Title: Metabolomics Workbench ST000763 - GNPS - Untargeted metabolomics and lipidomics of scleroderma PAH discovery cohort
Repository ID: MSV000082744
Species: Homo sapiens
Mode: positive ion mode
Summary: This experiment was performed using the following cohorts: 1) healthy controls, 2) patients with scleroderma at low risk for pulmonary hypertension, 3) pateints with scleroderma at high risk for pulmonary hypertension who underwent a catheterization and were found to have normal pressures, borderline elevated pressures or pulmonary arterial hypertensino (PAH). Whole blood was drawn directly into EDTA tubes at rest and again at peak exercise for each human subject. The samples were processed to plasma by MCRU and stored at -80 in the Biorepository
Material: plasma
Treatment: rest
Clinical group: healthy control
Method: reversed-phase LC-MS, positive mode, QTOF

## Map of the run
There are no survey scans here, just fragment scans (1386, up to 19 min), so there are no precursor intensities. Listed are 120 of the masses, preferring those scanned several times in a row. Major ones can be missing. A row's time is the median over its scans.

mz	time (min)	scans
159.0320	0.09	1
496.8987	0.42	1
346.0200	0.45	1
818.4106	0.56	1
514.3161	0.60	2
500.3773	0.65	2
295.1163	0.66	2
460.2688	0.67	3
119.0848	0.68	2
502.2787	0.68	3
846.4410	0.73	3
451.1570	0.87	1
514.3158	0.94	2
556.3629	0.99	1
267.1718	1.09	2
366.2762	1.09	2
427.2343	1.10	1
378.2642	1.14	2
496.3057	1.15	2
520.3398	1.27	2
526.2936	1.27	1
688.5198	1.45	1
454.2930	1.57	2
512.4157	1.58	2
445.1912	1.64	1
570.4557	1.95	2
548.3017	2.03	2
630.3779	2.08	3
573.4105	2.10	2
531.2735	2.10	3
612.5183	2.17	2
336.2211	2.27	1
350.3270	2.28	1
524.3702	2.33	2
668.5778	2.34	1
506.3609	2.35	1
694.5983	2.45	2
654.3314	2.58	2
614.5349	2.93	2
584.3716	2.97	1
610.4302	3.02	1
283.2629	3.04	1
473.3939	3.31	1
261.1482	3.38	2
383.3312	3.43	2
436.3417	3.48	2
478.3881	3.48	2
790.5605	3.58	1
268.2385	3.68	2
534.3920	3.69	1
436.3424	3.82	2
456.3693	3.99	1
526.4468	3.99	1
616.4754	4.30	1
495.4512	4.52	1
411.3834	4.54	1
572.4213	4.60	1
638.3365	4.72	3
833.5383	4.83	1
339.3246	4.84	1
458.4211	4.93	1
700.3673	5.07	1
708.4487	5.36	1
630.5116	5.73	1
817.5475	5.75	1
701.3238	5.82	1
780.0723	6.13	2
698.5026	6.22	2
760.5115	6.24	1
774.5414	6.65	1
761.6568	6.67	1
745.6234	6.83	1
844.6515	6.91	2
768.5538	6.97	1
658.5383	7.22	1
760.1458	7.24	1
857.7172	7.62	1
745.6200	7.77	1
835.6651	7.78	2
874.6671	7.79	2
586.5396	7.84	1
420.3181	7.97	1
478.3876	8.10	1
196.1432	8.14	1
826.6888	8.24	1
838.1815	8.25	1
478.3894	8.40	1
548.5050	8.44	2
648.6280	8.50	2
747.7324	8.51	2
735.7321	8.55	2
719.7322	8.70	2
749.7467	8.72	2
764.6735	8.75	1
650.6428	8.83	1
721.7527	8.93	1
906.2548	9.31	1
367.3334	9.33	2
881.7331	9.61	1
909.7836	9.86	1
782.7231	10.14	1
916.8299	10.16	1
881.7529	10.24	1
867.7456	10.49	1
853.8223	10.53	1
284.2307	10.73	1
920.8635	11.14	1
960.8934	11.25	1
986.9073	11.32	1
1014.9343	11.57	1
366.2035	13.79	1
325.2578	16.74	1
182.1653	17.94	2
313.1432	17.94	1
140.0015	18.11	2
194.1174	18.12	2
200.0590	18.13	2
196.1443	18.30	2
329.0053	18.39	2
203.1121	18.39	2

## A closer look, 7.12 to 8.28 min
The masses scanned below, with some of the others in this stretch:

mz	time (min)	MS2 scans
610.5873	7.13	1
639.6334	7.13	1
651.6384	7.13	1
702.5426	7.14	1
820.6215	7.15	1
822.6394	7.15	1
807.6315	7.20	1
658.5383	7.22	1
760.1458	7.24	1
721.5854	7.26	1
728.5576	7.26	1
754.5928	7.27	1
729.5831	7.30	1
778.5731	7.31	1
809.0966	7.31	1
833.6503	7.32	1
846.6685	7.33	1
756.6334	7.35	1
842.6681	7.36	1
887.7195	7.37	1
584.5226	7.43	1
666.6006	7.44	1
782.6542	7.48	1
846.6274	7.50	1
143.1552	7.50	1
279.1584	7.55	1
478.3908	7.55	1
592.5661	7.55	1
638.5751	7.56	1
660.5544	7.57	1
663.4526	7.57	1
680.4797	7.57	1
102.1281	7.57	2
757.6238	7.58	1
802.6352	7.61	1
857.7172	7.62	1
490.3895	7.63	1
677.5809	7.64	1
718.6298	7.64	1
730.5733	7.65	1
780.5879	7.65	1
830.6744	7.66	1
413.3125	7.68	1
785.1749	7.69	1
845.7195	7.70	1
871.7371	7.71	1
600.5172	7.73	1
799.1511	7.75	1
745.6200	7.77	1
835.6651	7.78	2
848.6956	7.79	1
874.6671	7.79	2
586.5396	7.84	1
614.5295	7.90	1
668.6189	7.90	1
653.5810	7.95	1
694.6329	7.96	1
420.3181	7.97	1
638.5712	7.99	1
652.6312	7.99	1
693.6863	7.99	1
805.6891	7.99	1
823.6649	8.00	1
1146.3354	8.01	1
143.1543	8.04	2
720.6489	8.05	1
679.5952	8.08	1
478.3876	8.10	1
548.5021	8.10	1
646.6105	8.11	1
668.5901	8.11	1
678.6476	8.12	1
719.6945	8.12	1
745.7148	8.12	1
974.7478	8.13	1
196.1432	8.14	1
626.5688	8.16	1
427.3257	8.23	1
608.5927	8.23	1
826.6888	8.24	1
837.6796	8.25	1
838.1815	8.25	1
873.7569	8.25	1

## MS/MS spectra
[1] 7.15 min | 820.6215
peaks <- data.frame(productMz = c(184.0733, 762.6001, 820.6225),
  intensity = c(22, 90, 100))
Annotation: Ion formula probably C48H87NO7P+. This scan alone may not settle the call.

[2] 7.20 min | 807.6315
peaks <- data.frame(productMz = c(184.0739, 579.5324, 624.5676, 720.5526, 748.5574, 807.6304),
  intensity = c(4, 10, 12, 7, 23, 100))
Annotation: Ion formula C45H89N2NaO6P+; adduct and structure open.

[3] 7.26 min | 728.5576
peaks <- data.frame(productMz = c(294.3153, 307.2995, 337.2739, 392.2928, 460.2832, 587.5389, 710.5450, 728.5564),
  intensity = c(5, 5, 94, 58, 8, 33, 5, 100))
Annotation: Tentatively the lipid PE O-36:3 (C41H78NO7P, [M+H]+). Estimated probability 0.52.
Assigned peaks: m/z 294.3153 C20H40N+; m/z 307.2995 C21H39O+; m/z 337.2739 C21H37O3+; m/z 460.2832 C23H43NO6P+; m/z 587.5389 C39H71O3+; m/z 710.5450 C41H77NO6P+ loss of H2O; m/z 728.5564 precursor

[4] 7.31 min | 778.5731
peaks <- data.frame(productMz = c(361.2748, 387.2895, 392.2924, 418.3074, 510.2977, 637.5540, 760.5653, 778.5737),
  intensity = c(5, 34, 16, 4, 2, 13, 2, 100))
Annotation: Tentatively the lipid PE O-40:6 (C45H80NO7P, [M+H]+). Estimated probability 0.55.
Assigned peaks: m/z 361.2748 C23H37O3+; m/z 387.2895 C25H39O3+; m/z 392.2924 C20H43NO4P+; m/z 418.3074 C22H45NO4P+; m/z 510.2977 C27H45NO6P+; m/z 760.5653 C45H79NO6P+ loss of H2O; m/z 778.5737 precursor

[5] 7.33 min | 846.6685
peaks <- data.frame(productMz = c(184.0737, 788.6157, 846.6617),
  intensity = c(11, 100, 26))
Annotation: Ion formula probably C46H93N3O8P+. Another ion of the same compound would help confirm this. Estimated probability 0.52.
Assigned peaks: m/z 184.0737 C5H15NO4P+; m/z 788.6157 C44H87NO8P+ loss of C2H6N2; m/z 846.6617 precursor

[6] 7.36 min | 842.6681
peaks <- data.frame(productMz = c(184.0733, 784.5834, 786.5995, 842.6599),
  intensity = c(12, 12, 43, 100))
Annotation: Ion C48H93NO8P+, likely [M+H]+ of C48H92NO8P; structure open. Estimated probability 0.83. Class: Glycerophospholipids.
Assigned peaks: m/z 184.0733 C5H15NO4P+; m/z 784.5834 C44H83NO8P+ loss of C4H10; m/z 786.5995 C44H85NO8P+ loss of C4H8; m/z 842.6599 precursor

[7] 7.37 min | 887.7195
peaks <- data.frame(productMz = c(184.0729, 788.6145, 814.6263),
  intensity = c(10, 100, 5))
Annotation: Ion C50H100N2O8P+, likely [M+NH4]+ of C50H96NO8P; structure open. Estimated probability 0.90.
Assigned peaks: m/z 184.0729 C5H15NO4P+; m/z 788.6145 C44H87NO8P+ loss of C6H13N

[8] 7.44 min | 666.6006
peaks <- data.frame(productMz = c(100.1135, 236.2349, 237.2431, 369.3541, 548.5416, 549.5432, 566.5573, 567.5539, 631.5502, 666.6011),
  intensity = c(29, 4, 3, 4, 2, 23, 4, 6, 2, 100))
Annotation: Ion formula probably C41H80NO5+. This scan alone may not settle the call.

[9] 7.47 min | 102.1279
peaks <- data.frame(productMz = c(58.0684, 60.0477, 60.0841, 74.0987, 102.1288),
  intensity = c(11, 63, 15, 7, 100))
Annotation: Ion formula probably C6H16N+.

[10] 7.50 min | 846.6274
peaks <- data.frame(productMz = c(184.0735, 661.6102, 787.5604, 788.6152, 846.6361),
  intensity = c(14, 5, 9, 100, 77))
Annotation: Ion formula probably C48H90NNaO7P+. This scan alone may not settle the call.

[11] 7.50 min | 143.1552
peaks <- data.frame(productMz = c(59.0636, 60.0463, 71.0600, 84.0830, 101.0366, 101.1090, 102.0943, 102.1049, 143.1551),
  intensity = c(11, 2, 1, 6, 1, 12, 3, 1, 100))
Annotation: Losses from the precursor: C3H6 to 101.1090, C3H9N to 84.0830. Small ions: 71.0600 C3H7N2+.

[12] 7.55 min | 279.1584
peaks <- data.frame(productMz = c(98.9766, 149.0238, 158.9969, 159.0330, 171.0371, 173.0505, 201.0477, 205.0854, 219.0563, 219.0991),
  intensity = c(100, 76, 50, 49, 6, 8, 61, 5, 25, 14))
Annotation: Likely calcium adduct ion: CaC10H27N2O4+. Estimated probability 0.73.

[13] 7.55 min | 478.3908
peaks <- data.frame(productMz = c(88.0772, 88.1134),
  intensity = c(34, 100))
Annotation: Ion formula probably C29H52NO4+. This scan alone may not settle the call.

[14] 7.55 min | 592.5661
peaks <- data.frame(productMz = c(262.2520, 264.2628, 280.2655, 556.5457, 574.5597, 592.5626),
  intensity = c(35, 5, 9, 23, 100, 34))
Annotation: Tentatively the lipid Cer 38:2;O2 (C38H73NO3, [M+H]+). Estimated probability 0.59.
Assigned peaks: m/z 262.2520 C18H32N+; m/z 280.2655 C18H34NO+; m/z 556.5457 C38H70NO+ loss of 2 H2O; m/z 574.5597 C38H72NO2+ loss of H2O; m/z 592.5626 precursor

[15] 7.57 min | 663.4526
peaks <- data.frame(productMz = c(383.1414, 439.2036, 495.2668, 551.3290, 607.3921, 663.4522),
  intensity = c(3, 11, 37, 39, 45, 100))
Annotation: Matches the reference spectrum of Tris(2,4-di-tert-butylphenyl)phosphate. Formula C42H63O4P, ion [M+H]+, structure CC(C)(C)c1ccc(OP(=O)(Oc2ccc(C(C)(C)C)cc2C(C)(C)C)Oc2ccc(C(C)(C)C)cc2C(C)(C)C)c(C(C)(C)C)c1.
Assigned peaks: m/z 383.1414 C22H24O4P+; m/z 439.2036 C26H32O4P+; m/z 495.2668 C30H40O4P+; m/z 551.3290 C34H48O4P+; m/z 607.3921 C38H56O4P+ loss of C4H8; m/z 663.4522 precursor

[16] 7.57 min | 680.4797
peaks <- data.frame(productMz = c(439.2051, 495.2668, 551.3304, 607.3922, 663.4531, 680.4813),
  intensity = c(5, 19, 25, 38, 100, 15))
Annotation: Elutes with scan 15, and together they fit one molecule, C42H63O4P, as [M+H]+ there and [M+NH4]+ here. Likely Tris(2,4-di-tert-butylphenyl)phosphate, CC(C)(C)c1ccc(OP(=O)(Oc2ccc(C(C)(C)C)cc2C(C)(C)C)Oc2ccc(C(C)(C)C)cc2C(C)(C)C)c(C(C)(C)C)c1 (C42H63O4P, [M+NH4]+). Estimated probability 0.73. Class: Organic phosphoric acids and derivatives.
Ranked candidates for C42H63O4P [M+NH4]+: Tris(2,4-di-tert-butylphenyl)phosphate, CC(C)(C)c1ccc(OP(=O)(Oc2ccc(C(C)(C)C)cc2C(C)(C)C)Oc2ccc(C(C)(C)C)cc2C(C)(C)C)c(C(C)(C)C)c1 0.73; tris(3,5-ditert-butylphenyl) phosphate, CC(C)(C)c1cc(OP(=O)(Oc2cc(C(C)(C)C)cc(C(C)(C)C)c2)Oc2cc(C(C)(C)C)cc(C(C)(C)C)c2)cc(C(C)(C)C)c1 0.04; something else 0.23
Assigned peaks: m/z 439.2051 C26H32O4P+; m/z 495.2668 C30H40O4P+; m/z 551.3304 C34H48O4P+; m/z 607.3922 C38H56O4P+ loss of C4H11N; m/z 663.4531 C42H64O4P+ loss of NH3; m/z 680.4813 precursor

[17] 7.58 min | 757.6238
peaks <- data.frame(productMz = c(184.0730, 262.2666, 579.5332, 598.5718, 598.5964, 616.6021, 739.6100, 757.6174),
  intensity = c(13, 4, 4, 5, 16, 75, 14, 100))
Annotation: Ion formula probably C43H86N2O6P+. This scan alone may not settle the call. Estimated probability 0.70.
Assigned peaks: m/z 184.0730 C5H15NO4P+; m/z 598.5964 C41H76NO+; m/z 616.6021 C41H78NO2+; m/z 739.6100 C43H84N2O5P+ loss of H2O; m/z 757.6174 precursor

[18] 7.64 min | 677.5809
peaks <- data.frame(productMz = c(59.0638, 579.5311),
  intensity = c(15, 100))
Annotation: Ion formula C41H77N2O5+; adduct and structure open. Another ion of the same compound would help confirm this.

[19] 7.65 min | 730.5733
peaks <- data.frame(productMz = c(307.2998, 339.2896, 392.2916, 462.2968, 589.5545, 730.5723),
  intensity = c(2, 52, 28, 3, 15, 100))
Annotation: Tentatively the lipid PE O-36:2 (C41H80NO7P, [M+H]+). Estimated probability 0.55.
Assigned peaks: m/z 307.2998 C21H39O+; m/z 339.2896 C21H39O3+; m/z 392.2916 C20H43NO4P+; m/z 462.2968 C23H45NO6P+; m/z 589.5545 C39H73O3+; m/z 730.5723 precursor

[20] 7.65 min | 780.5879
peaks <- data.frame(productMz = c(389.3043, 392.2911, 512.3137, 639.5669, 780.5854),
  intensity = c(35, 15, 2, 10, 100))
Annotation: Tentatively the lipid PE O-40:5 (C45H82NO7P, [M+H]+). Estimated probability 0.52.
Assigned peaks: m/z 389.3043 C25H41O3+; m/z 392.2911 C20H43NO4P+; m/z 512.3137 C27H47NO6P+; m/z 780.5854 precursor

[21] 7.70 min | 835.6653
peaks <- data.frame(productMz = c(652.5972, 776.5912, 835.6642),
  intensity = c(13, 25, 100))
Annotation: [M+Na]+ of SM 42:2;O2, C47H93N2O6P. Estimated probability 0.95.
Assigned peaks: m/z 776.5912 C44H84NNaO6P+ loss of C3H9N; m/z 835.6642 precursor

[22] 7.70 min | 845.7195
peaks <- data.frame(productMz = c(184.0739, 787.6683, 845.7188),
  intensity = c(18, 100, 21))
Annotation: Ion formula probably C48H97N2O9+. Another ion of the same compound would help confirm this. Estimated probability 0.71.
Assigned peaks: m/z 787.6683 C46H91O9+ loss of C2H6N2; m/z 845.7188 precursor

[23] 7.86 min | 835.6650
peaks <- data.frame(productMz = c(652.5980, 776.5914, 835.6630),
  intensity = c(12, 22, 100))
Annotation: [M+Na]+ of SM 42:2;O2, C47H93N2O6P. Estimated probability 0.95.
Assigned peaks: m/z 776.5914 C44H84NNaO6P+ loss of C3H9N; m/z 835.6630 precursor

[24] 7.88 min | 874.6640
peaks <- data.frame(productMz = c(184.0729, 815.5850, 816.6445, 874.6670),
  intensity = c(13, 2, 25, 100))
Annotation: Ion formula probably C52H93NO7P+. Estimated probability 0.59.
Assigned peaks: m/z 184.0729 C5H15NO4P+; m/z 816.6445 C50H89O6P+•; m/z 874.6670 precursor

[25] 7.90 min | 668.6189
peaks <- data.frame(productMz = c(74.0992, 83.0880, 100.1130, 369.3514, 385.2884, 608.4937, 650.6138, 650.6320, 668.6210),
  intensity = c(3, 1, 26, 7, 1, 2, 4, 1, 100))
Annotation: Ion formula probably C41H82NO5+. This scan alone may not settle the call. Estimated probability 0.71.
Assigned peaks: m/z 100.1130 C6H14N+; m/z 668.6210 precursor

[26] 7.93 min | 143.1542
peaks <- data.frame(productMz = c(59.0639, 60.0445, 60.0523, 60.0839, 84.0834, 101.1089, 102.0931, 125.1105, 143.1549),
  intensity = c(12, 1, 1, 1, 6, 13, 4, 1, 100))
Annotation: Ion formula probably C8H19N2+. This scan alone may not settle the call.

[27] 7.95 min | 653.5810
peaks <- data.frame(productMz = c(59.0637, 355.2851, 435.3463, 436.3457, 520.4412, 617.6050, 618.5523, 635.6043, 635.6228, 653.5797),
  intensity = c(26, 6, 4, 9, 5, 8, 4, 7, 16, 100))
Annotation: Ion formula probably C39H77N2O5+. This scan alone may not settle the call.

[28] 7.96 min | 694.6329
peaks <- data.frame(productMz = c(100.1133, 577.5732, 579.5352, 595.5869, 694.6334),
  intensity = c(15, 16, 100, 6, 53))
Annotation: Ion formula probably C43H84NO5+. Estimated probability 0.70.
Assigned peaks: m/z 577.5732 C42H73+; m/z 579.5352 C37H71O4+; m/z 694.6334 precursor

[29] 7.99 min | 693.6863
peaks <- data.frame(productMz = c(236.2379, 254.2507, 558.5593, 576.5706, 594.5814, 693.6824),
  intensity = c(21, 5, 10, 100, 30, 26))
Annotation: Candidate ion formulas, none certain: C44H89N2O3+ 0.67. If right, neutral C44H88N2O3, [M+H]+. Under C44H89N2O3+: assigned ions: 594.5814 C38H76NO3+, 576.5706 C38H74NO2+, 236.2379 C16H30N+.

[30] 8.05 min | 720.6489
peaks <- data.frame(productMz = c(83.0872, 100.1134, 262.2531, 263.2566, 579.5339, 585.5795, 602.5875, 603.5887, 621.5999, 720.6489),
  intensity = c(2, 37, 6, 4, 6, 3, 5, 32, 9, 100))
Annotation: Ion C45H86NO5+, likely [M+H]+ of C45H85NO5; structure open. Estimated probability 0.70.
Ranked candidates for C45H85NO5 [M+H]+: CCCCCCCCC=CCCCCCCCC(=O)OCC(COCCN(CC)CC)OC(=O)CCCCCCCC=CCCCCCCCC 0.25; something else 0.75
Assigned peaks: m/z 262.2531 C18H32N+; m/z 579.5339 C37H71O4+; m/z 585.5795 C37H77O4+; m/z 602.5875 C40H76NO2+; m/z 603.5887 C44H75+; m/z 621.5999 C44H77O+; m/z 720.6489 precursor

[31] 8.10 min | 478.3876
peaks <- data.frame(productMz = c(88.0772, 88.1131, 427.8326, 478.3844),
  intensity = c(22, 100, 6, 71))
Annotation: Small ions: 88.1131 C5H14N+. Candidate ion formulas, none certain: C29H52NO4+ 0.43.

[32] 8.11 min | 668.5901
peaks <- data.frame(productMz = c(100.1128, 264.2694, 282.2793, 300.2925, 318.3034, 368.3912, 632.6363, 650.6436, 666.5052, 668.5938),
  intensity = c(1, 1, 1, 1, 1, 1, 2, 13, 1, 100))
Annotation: Ion formula C42H79NNaO3+; adduct and structure open. Another ion of the same compound would help confirm this.

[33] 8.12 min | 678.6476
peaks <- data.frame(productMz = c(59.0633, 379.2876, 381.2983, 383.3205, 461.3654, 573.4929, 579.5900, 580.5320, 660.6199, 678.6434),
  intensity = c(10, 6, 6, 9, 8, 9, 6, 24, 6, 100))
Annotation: Reads as inorganic or metal-containing ion. This scan alone may not settle the call. Estimated probability 0.73.

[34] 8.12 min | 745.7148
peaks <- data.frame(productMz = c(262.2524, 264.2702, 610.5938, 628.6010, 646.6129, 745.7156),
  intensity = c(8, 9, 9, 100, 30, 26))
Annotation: Candidate ion formulas, none certain: C48H93N2O3+ 0.41.

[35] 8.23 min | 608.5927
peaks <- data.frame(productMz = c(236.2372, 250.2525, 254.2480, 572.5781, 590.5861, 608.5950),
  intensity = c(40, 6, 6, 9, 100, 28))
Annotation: Tentatively the lipid Cer 39:1;O2 (C39H77NO3, [M+H]+). Estimated probability 0.62.
Assigned peaks: m/z 236.2372 C16H30N+; m/z 250.2525 C17H32N+; m/z 254.2480 C16H32NO+; m/z 572.5781 C39H74NO+ loss of 2 H2O; m/z 590.5861 C39H76NO2+ loss of H2O; m/z 608.5950 precursor

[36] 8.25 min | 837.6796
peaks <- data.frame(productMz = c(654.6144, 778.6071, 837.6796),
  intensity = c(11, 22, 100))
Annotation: Probably SM 42:1;O2, C47H95N2O6P, as [M+Na]+. Estimated probability 0.86.
Assigned peaks: m/z 778.6071 C44H86NNaO6P+ loss of C3H9N; m/z 837.6796 precursor

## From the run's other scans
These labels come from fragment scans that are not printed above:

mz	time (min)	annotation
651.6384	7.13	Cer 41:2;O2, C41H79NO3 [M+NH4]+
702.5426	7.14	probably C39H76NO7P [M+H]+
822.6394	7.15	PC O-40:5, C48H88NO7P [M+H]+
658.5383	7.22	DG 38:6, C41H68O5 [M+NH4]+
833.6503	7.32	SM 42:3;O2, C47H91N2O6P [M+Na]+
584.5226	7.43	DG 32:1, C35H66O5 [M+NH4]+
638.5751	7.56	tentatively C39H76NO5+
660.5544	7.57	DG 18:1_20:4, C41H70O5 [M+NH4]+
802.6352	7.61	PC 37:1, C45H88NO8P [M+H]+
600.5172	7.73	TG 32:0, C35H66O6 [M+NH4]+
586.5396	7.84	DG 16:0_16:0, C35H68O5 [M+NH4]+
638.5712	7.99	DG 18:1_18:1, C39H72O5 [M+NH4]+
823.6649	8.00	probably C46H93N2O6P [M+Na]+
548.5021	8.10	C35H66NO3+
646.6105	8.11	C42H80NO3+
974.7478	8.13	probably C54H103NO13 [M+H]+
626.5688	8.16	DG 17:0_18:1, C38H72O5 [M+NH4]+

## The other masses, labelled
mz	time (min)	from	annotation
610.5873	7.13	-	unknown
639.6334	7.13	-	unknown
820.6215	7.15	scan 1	tentatively C48H87NO7P+
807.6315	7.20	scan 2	probably C45H89N2NaO6P+
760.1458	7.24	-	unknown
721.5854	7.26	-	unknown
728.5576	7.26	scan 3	tentatively PE O-36:3, C41H78NO7P [M+H]+
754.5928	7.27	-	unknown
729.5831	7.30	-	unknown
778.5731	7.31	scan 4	tentatively PE O-40:6, C45H80NO7P [M+H]+
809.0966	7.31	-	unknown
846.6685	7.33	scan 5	tentatively C46H93N3O8P+
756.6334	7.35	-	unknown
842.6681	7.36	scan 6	probably C48H92NO8P [M+H]+
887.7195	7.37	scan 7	probably C50H96NO8P [M+NH4]+
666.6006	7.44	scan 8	tentatively C41H80NO5+
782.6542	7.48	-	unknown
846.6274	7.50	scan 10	tentatively C48H90NNaO7P+
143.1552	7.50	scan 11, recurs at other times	unknown (perhaps background, or a peak's tail)
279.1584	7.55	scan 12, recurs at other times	probably a calcium adduct ion (perhaps background, or a peak's tail)
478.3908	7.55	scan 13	tentatively C29H52NO4+
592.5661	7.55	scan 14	tentatively Cer 38:2;O2, C38H73NO3 [M+H]+
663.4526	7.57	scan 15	putatively Tris(2,4-di-tert-butylphenyl)phosphate, C42H63O4P [M+H]+, usually a lab contaminant
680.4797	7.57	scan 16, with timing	probably [M+NH4]+ of the molecule that gives 663.4526 (putatively Tris(2,4-di-tert-butylphenyl)phosphate), usually a lab contaminant
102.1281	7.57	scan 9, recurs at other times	tentatively C6H16N+ (perhaps background, or a peak's tail)
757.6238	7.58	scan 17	tentatively C43H86N2O6P+
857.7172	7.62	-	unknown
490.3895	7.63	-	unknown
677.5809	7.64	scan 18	probably C41H77N2O5+
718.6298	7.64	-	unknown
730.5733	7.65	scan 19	tentatively PE O-36:2, C41H80NO7P [M+H]+
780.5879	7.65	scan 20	tentatively PE O-40:5, C45H82NO7P [M+H]+
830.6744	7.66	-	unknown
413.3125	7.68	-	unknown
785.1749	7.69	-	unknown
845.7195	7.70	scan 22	tentatively C48H97N2O9+
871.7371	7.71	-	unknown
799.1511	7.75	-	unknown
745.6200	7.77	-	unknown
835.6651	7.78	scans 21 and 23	SM 42:2;O2, C47H93N2O6P [M+Na]+
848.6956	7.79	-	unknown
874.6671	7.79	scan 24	tentatively C52H93NO7P+
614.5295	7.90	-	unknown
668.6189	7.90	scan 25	tentatively C41H82NO5+
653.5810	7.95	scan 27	tentatively C39H77N2O5+
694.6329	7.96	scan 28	tentatively C43H84NO5+
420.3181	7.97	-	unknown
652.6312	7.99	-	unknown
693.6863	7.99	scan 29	unknown
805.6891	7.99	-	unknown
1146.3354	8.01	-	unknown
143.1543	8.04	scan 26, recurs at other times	tentatively C8H19N2+ (perhaps background, or a peak's tail)
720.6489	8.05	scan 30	probably C45H85NO5 [M+H]+
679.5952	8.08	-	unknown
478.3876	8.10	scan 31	unknown
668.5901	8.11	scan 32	probably C42H79NNaO3+
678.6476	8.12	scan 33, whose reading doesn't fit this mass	unknown
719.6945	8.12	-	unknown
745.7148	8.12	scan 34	unknown
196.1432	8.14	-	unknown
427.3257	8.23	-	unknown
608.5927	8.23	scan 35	tentatively Cer 39:1;O2, C39H77NO3 [M+H]+
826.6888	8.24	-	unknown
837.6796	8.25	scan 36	likely SM 42:1;O2, C47H95N2O6P [M+Na]+
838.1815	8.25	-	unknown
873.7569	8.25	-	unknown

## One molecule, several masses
- At 7.57 min, 2 masses probably come from one molecule, putatively Tris(2,4-di-tert-butylphenyl)phosphate (C42H63O4P), usually a lab contaminant: 663.4526 [M+H]+ and 680.4797 [M+NH4]+.